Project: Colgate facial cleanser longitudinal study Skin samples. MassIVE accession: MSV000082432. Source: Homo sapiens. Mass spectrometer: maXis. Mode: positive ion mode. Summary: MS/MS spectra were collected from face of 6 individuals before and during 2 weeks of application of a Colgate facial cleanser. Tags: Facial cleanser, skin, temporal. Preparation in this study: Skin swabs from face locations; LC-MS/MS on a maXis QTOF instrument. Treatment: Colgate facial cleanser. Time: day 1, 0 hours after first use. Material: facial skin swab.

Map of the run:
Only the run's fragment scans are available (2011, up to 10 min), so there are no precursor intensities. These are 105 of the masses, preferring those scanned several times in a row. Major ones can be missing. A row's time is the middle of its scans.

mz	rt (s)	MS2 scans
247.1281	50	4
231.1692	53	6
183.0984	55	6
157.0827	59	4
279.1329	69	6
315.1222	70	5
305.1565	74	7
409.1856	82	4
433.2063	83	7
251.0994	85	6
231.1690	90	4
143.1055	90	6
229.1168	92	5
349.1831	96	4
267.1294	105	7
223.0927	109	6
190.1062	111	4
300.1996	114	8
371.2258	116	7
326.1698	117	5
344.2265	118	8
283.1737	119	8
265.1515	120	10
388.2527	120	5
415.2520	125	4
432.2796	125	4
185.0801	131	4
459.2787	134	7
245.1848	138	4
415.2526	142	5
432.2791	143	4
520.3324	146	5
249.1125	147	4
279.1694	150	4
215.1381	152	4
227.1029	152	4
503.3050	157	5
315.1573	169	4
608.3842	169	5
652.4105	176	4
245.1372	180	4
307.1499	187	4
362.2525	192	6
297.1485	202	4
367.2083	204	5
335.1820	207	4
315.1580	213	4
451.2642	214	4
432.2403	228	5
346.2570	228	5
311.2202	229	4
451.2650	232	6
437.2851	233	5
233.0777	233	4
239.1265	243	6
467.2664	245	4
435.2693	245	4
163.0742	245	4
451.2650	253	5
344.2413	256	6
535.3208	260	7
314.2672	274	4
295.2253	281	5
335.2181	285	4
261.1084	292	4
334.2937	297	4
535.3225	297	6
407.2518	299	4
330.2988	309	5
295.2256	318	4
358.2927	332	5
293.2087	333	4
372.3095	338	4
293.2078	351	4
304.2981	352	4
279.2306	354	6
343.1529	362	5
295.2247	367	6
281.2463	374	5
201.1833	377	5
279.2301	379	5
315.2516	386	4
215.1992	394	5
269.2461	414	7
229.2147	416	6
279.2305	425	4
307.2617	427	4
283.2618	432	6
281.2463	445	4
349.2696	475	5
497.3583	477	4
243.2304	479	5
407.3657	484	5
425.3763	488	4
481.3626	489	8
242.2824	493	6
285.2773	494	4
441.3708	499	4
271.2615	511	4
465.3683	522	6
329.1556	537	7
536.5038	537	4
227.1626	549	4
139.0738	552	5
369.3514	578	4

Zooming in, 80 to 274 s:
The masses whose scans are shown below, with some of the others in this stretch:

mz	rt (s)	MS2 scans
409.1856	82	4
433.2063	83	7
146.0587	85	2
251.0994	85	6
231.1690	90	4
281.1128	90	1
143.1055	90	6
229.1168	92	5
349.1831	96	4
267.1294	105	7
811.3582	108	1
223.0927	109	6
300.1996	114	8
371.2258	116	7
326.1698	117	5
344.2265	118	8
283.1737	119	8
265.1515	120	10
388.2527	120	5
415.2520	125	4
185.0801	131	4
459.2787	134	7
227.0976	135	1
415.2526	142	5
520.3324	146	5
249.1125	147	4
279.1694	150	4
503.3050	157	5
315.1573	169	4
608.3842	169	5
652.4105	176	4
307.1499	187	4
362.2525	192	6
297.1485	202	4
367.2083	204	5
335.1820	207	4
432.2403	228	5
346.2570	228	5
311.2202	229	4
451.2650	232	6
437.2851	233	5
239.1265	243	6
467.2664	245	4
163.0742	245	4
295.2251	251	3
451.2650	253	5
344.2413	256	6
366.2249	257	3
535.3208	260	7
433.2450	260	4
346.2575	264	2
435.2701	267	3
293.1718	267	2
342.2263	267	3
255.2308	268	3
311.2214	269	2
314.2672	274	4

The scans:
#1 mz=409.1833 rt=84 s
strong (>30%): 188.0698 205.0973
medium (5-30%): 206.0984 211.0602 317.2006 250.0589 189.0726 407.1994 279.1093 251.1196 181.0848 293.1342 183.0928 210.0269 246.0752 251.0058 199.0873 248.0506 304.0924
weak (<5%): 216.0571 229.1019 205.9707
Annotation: Tentative composition C22H25N4O4+. A better scan would help confirm this.
Peaks: m/z 250.0589 C14H8N3O2+; m/z 246.0752 C13H12NO4+; m/z 211.0602 C11H7N4O+; m/z 205.0973 C11H13N2O2+; m/z 188.0698 C11H10NO2+; m/z 181.0848 C10H13O3+

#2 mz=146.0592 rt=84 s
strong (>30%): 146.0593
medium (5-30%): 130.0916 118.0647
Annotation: Tentative composition C9H8NO+. A better scan would help confirm this.

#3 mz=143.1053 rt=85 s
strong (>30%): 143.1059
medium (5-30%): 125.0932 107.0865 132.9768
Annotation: Tentative composition C8H15O2+.

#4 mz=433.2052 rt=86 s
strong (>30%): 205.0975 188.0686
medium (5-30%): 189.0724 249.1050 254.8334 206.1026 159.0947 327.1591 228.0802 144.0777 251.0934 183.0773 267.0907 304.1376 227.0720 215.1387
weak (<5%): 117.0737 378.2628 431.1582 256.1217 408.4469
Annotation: Likely formula C21H28N4O6 ([M+H]+, ion C21H29N4O6+). A better scan would help confirm this.
Peaks: m/z 249.1050 C9H17N2O6+; m/z 228.0802 C17H10N+; m/z 215.1387 C10H19N2O3+; m/z 205.0975 C11H13N2O2+; m/z 188.0686 C11H10NO2+

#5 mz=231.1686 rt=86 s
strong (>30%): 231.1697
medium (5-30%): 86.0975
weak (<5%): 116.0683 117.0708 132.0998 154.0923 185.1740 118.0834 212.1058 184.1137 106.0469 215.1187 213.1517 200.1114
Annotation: Tentative composition C11H23N2O3+. A better scan would help confirm this.

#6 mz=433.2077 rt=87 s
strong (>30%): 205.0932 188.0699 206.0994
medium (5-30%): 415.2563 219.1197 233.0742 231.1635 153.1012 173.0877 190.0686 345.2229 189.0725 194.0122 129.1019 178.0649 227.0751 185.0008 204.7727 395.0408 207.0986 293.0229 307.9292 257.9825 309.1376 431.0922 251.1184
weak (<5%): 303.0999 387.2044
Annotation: Tentative composition C21H29N4O6+.
Peaks: m/z 251.1184 C16H15N2O+; m/z 233.0742 C8H13N2O6+; m/z 227.0751 C8H11N4O4+; m/z 205.0932 C6H13N4O4+; m/z 188.0699 C11H10NO2+; m/z 178.0649 C13H8N+; m/z 153.1012 C8H13N2O+; m/z 129.1019 C6H13N2O+
Possible structures for C21H28N4O6 [M+H]+ (probability): CC(C)(C)OC(=O)NC(CCC(N)=O)C(=O)NC(Cc1c[nH]c2ccccc12)C(=O)O (0.06); CC(C)C(N)C(=O)NC(CCC(=O)O)C(=O)NC(Cc1c[nH]c2ccccc12)C(=O)O (0.04); CC(C)C(NC(=O)C(N)CCC(=O)O)C(=O)NC(Cc1c[nH]c2ccccc12)C(=O)O (0.04); something else (0.86)

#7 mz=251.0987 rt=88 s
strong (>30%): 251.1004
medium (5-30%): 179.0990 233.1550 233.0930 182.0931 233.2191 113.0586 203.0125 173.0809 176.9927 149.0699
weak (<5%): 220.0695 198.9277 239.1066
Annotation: Tentative composition C10H16N2NaO4+. A better scan would help confirm this.

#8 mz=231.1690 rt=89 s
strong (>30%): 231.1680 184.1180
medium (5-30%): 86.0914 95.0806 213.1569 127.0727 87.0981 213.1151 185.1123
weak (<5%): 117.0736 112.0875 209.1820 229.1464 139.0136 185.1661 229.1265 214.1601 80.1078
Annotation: Tentative composition C11H23N2O3+. A better scan would help confirm this.

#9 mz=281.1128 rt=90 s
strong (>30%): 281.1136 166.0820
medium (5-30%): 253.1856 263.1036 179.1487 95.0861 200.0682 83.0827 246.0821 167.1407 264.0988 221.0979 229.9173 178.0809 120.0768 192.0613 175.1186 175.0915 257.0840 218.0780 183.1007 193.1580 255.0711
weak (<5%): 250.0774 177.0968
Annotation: Tentative composition C13H17N2O5+.

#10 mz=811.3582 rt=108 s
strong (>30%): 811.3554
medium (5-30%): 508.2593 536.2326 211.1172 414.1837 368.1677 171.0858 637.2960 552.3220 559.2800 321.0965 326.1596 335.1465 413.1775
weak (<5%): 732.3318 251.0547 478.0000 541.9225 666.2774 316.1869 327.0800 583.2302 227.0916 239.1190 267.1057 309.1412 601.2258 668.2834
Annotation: Low-mass fragments fit 171.0858 C6H11N4O2+.

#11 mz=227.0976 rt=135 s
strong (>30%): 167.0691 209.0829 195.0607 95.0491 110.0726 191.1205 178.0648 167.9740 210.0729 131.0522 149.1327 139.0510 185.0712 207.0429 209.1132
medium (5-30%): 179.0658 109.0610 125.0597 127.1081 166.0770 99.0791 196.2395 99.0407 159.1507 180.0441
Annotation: Losses from the precursor: HCl to 191.1205. Low-mass fragments fit 149.1327 C11H17+.

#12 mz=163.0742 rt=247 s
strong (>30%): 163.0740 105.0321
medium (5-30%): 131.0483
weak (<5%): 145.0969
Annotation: Ion formula C10H11O2+; adduct and structure open. May be an in-source fragment.
Peaks: m/z 163.0740 precursor; m/z 131.0483 C9H7O+ (CH4O lost); m/z 105.0321 C7H5O+ (C3H6O lost)

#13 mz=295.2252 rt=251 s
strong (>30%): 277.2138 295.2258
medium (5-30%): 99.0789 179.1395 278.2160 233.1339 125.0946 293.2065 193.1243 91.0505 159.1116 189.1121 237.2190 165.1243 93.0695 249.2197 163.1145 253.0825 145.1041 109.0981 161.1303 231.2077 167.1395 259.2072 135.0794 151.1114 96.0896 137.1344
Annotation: Ion formula C18H31O3+; adduct and structure open. Class: Fatty Acyls.
Peaks: m/z 295.2258 precursor; m/z 277.2138 C18H29O2+ (H2O lost); m/z 249.2197 C17H29O+ (CH2O2 lost); m/z 237.2190 C16H29O+ (C2H2O2 lost); m/z 231.2077 C17H27+ (CH2O2 + H2O lost); m/z 161.1303 C12H17+; m/z 151.1114 C10H15O+; m/z 135.0794 C9H11O+; m/z 125.0946 C8H13O+; m/z 99.0789 C6H11O+; m/z 93.0695 C7H9+

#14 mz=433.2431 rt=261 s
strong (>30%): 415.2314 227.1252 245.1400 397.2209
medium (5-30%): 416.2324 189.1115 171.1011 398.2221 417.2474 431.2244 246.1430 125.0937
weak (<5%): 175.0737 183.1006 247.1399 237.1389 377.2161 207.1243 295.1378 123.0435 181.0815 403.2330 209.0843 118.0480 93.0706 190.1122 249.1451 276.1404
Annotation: Tentative composition C21H37O9+.
Peaks: m/z 415.2314 C21H35O8+ (H2O lost); m/z 397.2209 C21H33O7+ (2 H2O lost); m/z 377.2161 C18H33O8+ (C3H4O lost); m/z 227.1252 C12H19O4+; m/z 189.1115 C9H17O4+; m/z 183.1006 C10H15O3+; m/z 175.0737 C11H11O2+; m/z 171.1011 C9H15O3+

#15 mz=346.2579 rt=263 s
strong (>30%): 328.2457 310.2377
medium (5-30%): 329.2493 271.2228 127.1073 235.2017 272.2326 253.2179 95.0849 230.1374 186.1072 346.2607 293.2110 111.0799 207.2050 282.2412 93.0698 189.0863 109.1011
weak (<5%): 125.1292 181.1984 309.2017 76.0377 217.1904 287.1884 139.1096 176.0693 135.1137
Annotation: Likely formula C18H35NO5 ([M+H]+, ion C18H36NO5+). Class: Carboxylic acids and derivatives.
Peaks: m/z 346.2607 precursor; m/z 328.2457 C18H34NO4+ (H2O lost); m/z 310.2377 C18H32NO3+ (2 H2O lost); m/z 293.2110 C18H29O3+ (2 H2O + NH3 lost); m/z 282.2412 C17H32NO2+ (CH2O2 + H2O lost); m/z 230.1374 C11H20NO4+; m/z 111.0799 C7H11O+; m/z 109.1011 C8H13+; m/z 95.0849 C7H11+; m/z 93.0698 C7H9+; m/z 76.0377 C2H6NO2+
Possible structures for C18H35NO5 [M+H]+ (probability): CCCCCCC(O)C(O)CCCCCCCC(=O)NCC(=O)O (in silico) (0.05); O=C(O)CNC(=O)CCCCCCCC(O)CCCCCCCO (in silico) (0.04); O=C(O)CNC(=O)CCCCCCCCC(O)CCCCCCO (in silico) (0.04); something else (0.87)

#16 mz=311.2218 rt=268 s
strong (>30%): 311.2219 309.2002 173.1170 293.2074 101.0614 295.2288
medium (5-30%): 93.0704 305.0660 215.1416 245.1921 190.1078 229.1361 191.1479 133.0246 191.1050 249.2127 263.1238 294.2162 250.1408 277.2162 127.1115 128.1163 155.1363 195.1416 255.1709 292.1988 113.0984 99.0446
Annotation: Tentative composition C18H31O4+.

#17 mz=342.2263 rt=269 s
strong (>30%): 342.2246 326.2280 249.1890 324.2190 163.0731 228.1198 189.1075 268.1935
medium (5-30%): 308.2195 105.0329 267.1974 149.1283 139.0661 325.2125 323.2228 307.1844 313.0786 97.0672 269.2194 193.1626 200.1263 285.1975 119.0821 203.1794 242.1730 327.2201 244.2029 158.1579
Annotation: Tentative composition C18H32NO5+. Some main peaks are unassigned, so the spectrum may be mixed.

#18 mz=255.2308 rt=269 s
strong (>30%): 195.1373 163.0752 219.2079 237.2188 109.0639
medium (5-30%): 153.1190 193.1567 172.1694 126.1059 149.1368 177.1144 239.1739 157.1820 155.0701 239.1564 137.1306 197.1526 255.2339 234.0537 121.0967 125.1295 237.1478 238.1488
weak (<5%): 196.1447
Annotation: Likely formula C16H30O2 ([M+H]+, ion C16H31O2+). Some main peaks are unassigned, so the spectrum may be mixed.

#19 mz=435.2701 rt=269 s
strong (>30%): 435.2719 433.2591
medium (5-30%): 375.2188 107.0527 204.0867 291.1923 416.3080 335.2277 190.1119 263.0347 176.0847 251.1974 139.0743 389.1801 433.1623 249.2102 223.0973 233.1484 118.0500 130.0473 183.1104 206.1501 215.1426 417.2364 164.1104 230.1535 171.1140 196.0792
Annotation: Tentative composition C25H39O6+. A better scan would help confirm this.

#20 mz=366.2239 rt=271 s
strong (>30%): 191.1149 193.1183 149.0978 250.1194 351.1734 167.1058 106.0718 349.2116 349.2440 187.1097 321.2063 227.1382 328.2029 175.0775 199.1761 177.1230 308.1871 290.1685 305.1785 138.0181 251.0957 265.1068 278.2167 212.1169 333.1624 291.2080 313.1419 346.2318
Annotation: Tentative composition C18H33NNaO5+. Another ion of the same compound would help confirm this.

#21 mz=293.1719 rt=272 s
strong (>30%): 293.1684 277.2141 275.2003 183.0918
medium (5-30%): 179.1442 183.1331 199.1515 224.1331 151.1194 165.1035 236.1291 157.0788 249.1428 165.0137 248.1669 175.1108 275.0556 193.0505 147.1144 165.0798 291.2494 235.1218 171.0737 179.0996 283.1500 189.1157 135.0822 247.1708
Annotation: Tentative composition C15H26NaO4+. A better scan would help confirm this. Some main peaks are unassigned, so the spectrum may be mixed.

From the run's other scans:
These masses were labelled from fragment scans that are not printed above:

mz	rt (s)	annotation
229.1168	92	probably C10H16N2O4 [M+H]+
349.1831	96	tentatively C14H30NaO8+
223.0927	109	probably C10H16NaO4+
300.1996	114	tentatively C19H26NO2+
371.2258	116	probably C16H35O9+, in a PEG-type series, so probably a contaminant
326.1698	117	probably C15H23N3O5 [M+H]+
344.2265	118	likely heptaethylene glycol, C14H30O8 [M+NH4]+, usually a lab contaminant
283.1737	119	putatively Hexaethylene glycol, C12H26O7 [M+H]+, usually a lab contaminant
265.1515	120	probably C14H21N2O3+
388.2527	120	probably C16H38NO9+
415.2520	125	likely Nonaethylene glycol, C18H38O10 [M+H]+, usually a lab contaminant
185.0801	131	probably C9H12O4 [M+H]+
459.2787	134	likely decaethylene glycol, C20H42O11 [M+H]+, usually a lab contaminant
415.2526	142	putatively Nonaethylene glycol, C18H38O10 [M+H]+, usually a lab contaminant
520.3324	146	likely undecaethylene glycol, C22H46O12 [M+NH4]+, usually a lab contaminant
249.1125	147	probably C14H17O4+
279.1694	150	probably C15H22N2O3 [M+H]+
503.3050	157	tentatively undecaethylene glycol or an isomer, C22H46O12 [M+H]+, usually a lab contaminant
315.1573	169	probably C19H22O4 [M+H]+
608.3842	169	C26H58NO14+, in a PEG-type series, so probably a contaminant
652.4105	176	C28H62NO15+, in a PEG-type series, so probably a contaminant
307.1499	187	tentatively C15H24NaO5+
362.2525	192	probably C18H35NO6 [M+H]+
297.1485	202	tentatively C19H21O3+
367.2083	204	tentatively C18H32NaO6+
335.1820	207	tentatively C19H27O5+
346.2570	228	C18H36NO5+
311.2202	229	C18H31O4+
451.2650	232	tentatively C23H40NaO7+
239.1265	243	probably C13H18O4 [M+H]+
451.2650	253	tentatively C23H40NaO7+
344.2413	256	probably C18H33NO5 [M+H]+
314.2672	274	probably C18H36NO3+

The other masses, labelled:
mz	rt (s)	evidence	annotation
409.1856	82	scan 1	tentatively C22H25N4O4+
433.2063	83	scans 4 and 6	probably C21H28N4O6 [M+H]+
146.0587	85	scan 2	tentatively C9H8NO+
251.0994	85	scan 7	tentatively C10H16N2NaO4+
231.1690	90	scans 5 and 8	tentatively C11H23N2O3+
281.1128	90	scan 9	tentatively C13H17N2O5+
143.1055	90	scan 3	tentatively C8H15O2+
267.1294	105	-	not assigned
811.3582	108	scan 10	not assigned
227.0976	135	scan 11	not assigned
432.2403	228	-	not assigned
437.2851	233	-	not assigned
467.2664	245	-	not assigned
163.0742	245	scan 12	C10H11O2+
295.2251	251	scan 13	C18H31O3+
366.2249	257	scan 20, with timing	probably [M+Na]+ of the molecule that gives 344.2413 (C18H33NO5)
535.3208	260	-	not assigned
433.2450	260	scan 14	tentatively C21H37O9+
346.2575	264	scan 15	probably C18H35NO5 [M+H]+
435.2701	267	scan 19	tentatively C25H39O6+
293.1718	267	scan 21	tentatively C15H26NaO4+ (the spectrum may be mixed)
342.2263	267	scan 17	tentatively C18H32NO5+ (the spectrum may be mixed)
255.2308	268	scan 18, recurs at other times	probably C16H30O2 [M+H]+ (the spectrum may be mixed) (perhaps background, or a peak's tail)
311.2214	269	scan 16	tentatively C18H31O4+

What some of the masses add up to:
- At 256 s, 2 masses probably come from one molecule, C18H33NO5: 344.2413 [M+H]+ and 366.2249 [M+Na]+.